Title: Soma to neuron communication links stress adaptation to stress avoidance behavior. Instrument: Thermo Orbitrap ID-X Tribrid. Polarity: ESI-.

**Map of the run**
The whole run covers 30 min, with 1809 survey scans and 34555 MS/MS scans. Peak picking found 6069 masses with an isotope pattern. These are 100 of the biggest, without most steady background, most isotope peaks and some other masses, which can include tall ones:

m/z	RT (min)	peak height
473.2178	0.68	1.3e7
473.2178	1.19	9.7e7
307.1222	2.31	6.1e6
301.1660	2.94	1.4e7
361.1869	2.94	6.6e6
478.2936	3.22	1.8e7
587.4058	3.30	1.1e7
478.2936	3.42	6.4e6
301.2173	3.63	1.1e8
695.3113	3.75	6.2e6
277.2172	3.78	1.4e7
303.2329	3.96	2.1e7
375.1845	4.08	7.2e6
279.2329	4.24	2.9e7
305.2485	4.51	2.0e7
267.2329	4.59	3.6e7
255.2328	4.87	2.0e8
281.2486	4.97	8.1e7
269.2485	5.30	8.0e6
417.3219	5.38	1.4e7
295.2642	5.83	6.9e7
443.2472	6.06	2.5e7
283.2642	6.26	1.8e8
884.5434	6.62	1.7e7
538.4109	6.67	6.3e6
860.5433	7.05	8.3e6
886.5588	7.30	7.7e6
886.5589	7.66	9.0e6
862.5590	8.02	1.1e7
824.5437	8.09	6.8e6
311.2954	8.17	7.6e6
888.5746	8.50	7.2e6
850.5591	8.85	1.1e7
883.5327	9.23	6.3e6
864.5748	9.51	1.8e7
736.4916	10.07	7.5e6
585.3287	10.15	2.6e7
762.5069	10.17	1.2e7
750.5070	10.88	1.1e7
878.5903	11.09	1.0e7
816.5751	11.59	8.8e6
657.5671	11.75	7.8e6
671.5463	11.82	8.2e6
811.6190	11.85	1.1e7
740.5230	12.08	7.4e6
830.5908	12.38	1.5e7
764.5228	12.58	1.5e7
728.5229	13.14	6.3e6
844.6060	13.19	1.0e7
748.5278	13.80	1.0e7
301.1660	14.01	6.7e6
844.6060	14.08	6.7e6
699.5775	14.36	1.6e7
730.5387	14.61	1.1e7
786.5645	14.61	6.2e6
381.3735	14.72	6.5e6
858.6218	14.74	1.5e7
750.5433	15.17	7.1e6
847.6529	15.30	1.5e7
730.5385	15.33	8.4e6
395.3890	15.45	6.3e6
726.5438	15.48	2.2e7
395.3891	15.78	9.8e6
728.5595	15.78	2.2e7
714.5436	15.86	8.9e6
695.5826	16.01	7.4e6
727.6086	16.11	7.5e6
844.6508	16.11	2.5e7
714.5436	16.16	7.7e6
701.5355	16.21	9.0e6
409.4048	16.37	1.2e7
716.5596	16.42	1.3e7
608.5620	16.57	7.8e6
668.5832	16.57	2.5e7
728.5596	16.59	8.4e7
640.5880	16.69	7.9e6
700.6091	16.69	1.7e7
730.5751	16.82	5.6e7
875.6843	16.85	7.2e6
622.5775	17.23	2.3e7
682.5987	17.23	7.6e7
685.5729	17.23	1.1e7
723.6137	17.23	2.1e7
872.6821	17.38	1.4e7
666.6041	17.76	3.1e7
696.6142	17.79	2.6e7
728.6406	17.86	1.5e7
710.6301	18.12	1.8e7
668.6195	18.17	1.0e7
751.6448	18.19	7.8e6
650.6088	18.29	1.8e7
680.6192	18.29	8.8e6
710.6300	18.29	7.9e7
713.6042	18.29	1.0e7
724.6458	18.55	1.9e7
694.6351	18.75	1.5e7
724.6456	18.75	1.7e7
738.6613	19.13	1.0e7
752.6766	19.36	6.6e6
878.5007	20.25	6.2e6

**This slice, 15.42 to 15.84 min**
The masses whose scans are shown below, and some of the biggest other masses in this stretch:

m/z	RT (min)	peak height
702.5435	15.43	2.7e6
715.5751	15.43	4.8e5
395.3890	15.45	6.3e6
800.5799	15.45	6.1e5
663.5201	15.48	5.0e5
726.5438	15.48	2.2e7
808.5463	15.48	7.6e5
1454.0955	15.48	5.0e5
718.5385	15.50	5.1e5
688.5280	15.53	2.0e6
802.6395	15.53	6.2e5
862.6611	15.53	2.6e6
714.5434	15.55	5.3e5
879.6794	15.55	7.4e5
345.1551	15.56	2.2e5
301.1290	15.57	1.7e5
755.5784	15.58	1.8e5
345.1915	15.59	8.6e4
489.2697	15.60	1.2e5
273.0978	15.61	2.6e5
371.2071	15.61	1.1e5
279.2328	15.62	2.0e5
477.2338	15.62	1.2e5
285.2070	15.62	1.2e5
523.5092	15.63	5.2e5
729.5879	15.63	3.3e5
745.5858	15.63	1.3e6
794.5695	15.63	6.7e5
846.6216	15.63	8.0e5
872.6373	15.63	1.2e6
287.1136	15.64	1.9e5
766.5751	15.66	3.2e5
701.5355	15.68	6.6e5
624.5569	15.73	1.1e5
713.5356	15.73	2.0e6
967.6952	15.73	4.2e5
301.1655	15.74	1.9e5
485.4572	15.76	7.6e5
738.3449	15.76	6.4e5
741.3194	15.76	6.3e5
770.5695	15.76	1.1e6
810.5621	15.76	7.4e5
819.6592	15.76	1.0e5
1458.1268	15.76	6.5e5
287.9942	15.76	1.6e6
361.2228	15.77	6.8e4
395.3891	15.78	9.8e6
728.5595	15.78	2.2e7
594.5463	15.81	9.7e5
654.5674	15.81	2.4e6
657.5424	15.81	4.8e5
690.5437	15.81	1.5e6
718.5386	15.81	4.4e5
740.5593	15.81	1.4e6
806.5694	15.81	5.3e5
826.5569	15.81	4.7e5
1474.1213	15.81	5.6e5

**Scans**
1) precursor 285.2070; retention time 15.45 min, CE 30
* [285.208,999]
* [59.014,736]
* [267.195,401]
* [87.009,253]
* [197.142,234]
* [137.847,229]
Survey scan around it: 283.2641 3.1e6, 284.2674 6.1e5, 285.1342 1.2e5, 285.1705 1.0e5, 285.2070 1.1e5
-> Ion C16H29O4-, likely [M-H]- of C16H30O4; structure open. Confidence 0.76. The spectrum may be mixed.
Assigned peaks: 285.208 = C16H29O4- (precursor); 87.009 = C3H3O3-; 59.014 = C2H3O2-

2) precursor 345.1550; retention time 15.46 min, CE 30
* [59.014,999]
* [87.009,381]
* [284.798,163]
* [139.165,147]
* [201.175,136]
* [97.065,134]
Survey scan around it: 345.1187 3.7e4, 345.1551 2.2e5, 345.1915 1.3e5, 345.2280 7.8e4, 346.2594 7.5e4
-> Tentative composition C16H25O8-. Confidence 0.81. The spectrum may be mixed.
Assigned peaks: 97.065 = C6H9O-; 87.009 = C3H3O3-; 59.014 = C2H3O2-

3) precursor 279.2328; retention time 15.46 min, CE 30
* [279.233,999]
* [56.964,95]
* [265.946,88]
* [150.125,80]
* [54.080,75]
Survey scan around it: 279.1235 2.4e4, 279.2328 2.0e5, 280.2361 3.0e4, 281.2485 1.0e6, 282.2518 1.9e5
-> The ion is C18H31O2-. May be an in-source fragment.

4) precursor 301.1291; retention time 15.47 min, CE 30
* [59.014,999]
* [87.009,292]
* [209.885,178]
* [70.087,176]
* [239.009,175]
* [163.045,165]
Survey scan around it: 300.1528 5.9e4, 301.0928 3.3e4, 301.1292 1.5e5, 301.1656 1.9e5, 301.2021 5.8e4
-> Tentative composition C14H21O7-. Confidence 0.59. The spectrum may be mixed.
Assigned peaks: 87.009 = C3H3O3-; 59.014 = C2H3O2-

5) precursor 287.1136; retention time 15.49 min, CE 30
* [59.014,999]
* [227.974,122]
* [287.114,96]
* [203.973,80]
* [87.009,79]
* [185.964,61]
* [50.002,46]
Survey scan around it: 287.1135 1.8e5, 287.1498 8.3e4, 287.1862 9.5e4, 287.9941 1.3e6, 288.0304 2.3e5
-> Tentative composition C13H19O7-. Confidence 0.56. The spectrum may be mixed.
Assigned peaks: 287.114 = C13H19O7- (precursor); 87.009 = C3H3O3-; 59.014 = C2H3O2-

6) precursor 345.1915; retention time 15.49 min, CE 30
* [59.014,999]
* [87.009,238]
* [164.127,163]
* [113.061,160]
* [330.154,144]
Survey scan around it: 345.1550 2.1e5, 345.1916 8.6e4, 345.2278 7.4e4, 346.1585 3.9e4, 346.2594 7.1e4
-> Tentative composition C17H29O7-. Confidence 0.85. The spectrum may be mixed.
Assigned peaks: 113.061 = C6H9O2-; 87.009 = C3H3O3-; 59.014 = C2H3O2-

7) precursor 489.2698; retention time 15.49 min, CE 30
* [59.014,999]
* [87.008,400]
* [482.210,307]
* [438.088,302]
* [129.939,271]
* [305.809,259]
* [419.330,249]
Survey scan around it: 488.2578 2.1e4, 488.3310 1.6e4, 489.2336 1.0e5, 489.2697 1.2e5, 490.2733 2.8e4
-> No confident match or formula.

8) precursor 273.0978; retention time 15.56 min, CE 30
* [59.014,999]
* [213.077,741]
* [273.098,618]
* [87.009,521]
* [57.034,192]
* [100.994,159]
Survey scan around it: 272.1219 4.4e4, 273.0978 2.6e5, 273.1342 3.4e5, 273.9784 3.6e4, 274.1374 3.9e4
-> The ion is C12H17O7-. Confidence 0.99.
Assigned peaks: 273.098 = C12H17O7- (precursor); 213.077 = C10H13O5- (C2H4O2 lost); 87.009 = C3H3O3-; 59.014 = C2H3O2-; 57.034 = C3H5O-

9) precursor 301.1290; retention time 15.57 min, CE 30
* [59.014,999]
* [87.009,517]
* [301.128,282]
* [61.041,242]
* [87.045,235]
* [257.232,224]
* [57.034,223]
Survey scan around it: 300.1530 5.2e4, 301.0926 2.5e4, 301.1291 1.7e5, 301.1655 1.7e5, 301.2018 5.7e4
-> The ion is C14H21O7-. Confidence 0.97.
Assigned peaks: 301.128 = C14H21O7- (precursor); 87.045 = C4H7O2-; 87.009 = C3H3O3-; 59.014 = C2H3O2-; 57.034 = C3H5O-

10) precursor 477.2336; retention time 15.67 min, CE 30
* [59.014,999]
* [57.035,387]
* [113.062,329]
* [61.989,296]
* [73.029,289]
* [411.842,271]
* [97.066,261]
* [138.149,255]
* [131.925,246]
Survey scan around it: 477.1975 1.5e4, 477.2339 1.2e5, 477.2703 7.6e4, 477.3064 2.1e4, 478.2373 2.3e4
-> Tentative composition C22H37O11-. Confidence 0.68.
Assigned peaks: 113.062 = C6H9O2-; 97.066 = C6H9O-; 73.029 = C3H5O2-; 59.014 = C2H3O2-; 57.035 = C3H5O-

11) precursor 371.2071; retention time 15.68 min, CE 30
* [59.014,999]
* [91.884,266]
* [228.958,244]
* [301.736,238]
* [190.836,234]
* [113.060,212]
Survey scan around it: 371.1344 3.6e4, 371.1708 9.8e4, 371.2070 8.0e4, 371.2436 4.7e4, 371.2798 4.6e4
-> Tentative composition C19H31O7-. Confidence 0.72. The spectrum may be mixed.
Assigned peaks: 113.060 = C6H9O2-; 59.014 = C2H3O2-

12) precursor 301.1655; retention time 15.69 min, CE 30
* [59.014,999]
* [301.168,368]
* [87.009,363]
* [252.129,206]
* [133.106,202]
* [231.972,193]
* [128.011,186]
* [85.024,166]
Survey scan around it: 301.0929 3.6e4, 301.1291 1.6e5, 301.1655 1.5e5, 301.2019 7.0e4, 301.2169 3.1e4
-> Tentative composition C15H25O6-. Confidence 0.82. The spectrum may be mixed.
Assigned peaks: 301.168 = C15H25O6- (precursor); 128.011 = C5H4O4-•; 87.009 = C3H3O3-; 59.014 = C2H3O2-

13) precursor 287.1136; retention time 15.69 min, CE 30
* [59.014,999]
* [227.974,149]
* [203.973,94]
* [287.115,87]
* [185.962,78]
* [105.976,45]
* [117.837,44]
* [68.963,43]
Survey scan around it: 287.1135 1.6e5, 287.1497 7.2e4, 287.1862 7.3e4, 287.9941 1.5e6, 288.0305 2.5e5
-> Candidate ion formulas, none certain: C13H19O7- 0.31. The spectrum may be mixed.

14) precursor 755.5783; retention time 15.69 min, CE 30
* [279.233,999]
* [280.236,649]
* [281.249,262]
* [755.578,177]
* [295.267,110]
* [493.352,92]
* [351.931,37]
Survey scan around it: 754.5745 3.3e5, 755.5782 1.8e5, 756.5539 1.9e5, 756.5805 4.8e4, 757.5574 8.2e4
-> Probably PE O-38:3, C43H82NO7P, as [M-H]-. The selected precursor is its M+1 isotope peak. Confidence 0.85.

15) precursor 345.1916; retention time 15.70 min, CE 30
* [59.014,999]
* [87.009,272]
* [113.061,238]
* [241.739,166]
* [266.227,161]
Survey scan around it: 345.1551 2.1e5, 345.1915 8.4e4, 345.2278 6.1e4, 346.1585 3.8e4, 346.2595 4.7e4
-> Tentative composition C17H29O7-. Confidence 0.68. The spectrum may be mixed.
Assigned peaks: 113.061 = C6H9O2-; 87.009 = C3H3O3-; 59.014 = C2H3O2-

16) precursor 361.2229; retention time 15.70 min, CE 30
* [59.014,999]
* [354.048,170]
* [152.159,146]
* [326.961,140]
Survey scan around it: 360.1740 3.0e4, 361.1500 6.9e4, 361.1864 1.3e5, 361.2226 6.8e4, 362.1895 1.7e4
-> Tentative composition C18H33O7-. Confidence 0.86. The spectrum may be mixed.
Assigned peaks: 59.014 = C2H3O2-

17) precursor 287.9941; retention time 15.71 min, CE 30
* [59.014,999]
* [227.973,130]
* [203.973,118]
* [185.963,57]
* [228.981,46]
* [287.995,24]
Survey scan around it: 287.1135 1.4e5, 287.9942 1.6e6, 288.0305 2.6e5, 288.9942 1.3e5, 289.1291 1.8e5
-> Candidate ion formulas, none certain: C8H8N3O5P2- 0.66; C6H11NO8PS- 0.20. The first would be C8H9N3O5P2 as [M-H]-. If C8H8N3O5P2-: peaks explained: 227.973 C6H4N3O3P2-, 203.973 C4H4N3O3P2-, 59.014 C2H3O2-. Mass differences fit C2H4O2 to 227.973.

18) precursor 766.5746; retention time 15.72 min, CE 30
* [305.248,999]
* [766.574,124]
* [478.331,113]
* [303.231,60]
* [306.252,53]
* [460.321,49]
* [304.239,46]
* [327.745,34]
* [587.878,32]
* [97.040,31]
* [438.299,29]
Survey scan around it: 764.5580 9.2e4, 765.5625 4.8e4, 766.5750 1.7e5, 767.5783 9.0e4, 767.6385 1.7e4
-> Ion C44H81NO7P-, likely [M-H]- of C44H82NO7P; structure open. Confidence 0.97.
Assigned peaks: 766.574 = C44H81NO7P- (precursor); 478.331 = C24H49NO6P-; 305.248 = C20H33O2-

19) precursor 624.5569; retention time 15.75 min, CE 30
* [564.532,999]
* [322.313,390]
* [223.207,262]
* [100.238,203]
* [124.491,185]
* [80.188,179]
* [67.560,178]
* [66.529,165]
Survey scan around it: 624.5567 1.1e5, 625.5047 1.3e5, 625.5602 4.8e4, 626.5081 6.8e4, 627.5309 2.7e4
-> The ion is C38H74NO5-.

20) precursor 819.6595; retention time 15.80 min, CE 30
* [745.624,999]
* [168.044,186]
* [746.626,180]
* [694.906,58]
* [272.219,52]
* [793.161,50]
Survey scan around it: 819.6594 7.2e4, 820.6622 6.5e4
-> Probably SM 38:0;O2, C43H89N2O6P, as [M+CH3COO]-. Confidence 0.74.
Assigned peaks: 745.624 = C42H86N2O6P- (C3H6O2 lost); 168.044 = C4H11NO4P-

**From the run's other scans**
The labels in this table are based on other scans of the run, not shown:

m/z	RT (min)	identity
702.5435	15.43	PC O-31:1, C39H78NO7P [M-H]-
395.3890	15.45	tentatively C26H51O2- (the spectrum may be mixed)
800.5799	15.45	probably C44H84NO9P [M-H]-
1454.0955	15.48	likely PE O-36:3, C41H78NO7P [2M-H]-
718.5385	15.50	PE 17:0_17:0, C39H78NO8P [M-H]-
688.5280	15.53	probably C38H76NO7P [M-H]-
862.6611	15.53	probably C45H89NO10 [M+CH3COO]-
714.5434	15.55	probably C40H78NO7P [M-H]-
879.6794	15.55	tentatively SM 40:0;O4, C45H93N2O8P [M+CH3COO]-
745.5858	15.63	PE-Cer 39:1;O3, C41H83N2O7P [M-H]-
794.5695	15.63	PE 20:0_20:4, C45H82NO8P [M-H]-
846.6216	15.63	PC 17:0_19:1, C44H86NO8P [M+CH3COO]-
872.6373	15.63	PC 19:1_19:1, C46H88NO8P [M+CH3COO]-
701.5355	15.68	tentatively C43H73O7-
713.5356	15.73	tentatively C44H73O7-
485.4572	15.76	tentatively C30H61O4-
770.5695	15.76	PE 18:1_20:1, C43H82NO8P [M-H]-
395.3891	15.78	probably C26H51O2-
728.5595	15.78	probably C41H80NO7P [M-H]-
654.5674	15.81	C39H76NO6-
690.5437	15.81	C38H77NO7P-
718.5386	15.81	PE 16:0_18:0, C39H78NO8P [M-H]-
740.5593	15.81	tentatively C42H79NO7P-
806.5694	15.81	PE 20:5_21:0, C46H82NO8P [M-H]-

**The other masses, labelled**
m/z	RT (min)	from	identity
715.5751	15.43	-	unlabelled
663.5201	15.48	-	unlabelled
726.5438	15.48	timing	probably [M-H]- of the molecule that gives 1454.0955 (likely PE O-36:3)
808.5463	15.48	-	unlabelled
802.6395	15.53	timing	probably [M-H]- of the molecule that gives 862.6611 (C45H89NO10)
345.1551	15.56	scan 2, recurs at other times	tentatively C16H25O8- (the spectrum may be mixed) (perhaps background, or a peak's tail)
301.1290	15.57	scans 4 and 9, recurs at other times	tentatively C14H21O7- (the spectrum may be mixed) (perhaps background, or a peak's tail)
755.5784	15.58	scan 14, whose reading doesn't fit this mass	unlabelled
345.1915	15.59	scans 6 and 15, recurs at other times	tentatively C17H29O7- (the spectrum may be mixed) (perhaps background, or a peak's tail)
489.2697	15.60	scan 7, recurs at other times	unlabelled (perhaps background, or a peak's tail)
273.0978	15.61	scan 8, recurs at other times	C12H17O7- (perhaps background, or a peak's tail)
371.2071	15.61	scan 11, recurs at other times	tentatively C19H31O7- (the spectrum may be mixed) (perhaps background, or a peak's tail)
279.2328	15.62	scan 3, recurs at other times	probably C18H31O2- (perhaps background, or a peak's tail)
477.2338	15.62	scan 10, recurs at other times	tentatively C22H37O11- (perhaps background, or a peak's tail)
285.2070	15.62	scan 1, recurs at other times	probably C16H30O4 [M-H]- (the spectrum may be mixed) (perhaps background, or a peak's tail)
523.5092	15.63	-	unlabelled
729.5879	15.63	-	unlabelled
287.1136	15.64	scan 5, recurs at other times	tentatively C13H19O7- (the spectrum may be mixed) (perhaps background, or a peak's tail)
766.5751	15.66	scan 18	probably C44H82NO7P [M-H]-
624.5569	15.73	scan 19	probably C38H74NO5-
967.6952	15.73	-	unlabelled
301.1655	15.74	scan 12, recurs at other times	tentatively C15H25O6- (the spectrum may be mixed) (perhaps background, or a peak's tail)
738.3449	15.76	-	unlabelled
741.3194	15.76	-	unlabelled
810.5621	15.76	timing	probably [M-H+CH3COONa]- of the molecule that gives 728.5595 (C41H80NO7P)
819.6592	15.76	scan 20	likely SM 38:0;O2, C43H89N2O6P [M+CH3COO]-
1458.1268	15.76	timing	probably [2M-H]- of the molecule that gives 728.5595 (C41H80NO7P)
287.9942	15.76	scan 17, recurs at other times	unlabelled (perhaps background, or a peak's tail)
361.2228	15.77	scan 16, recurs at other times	tentatively C18H33O7- (the spectrum may be mixed) (perhaps background, or a peak's tail)
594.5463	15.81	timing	probably [M-H]- of the molecule that gives 654.5674 (C37H73NO4)
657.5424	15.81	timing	probably [M+NO3]- of the molecule that gives 654.5674 (C37H73NO4)
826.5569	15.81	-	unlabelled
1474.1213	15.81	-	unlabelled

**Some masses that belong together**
- At 15.48 min, 2 masses probably come from one molecule, likely PE O-36:3 (C41H78NO7P): 1454.0955 [2M-H]- and 726.5438 [M-H]-.
- At 15.53 min, 2 masses probably come from one molecule, C45H89NO10: 862.6611 [M+CH3COO]- and 802.6395 [M-H]-.
- At 15.78 min, 3 masses probably come from one molecule, C41H80NO7P: 728.5595 [M-H]-, 810.5621 [M-H+CH3COONa]- and 1458.1268 [2M-H]-.
- At 15.81 min, 3 masses probably come from one molecule, C37H73NO4: 654.5674 [M+CH3COO]-, 594.5463 [M-H]- and 657.5424 [M+NO3]-.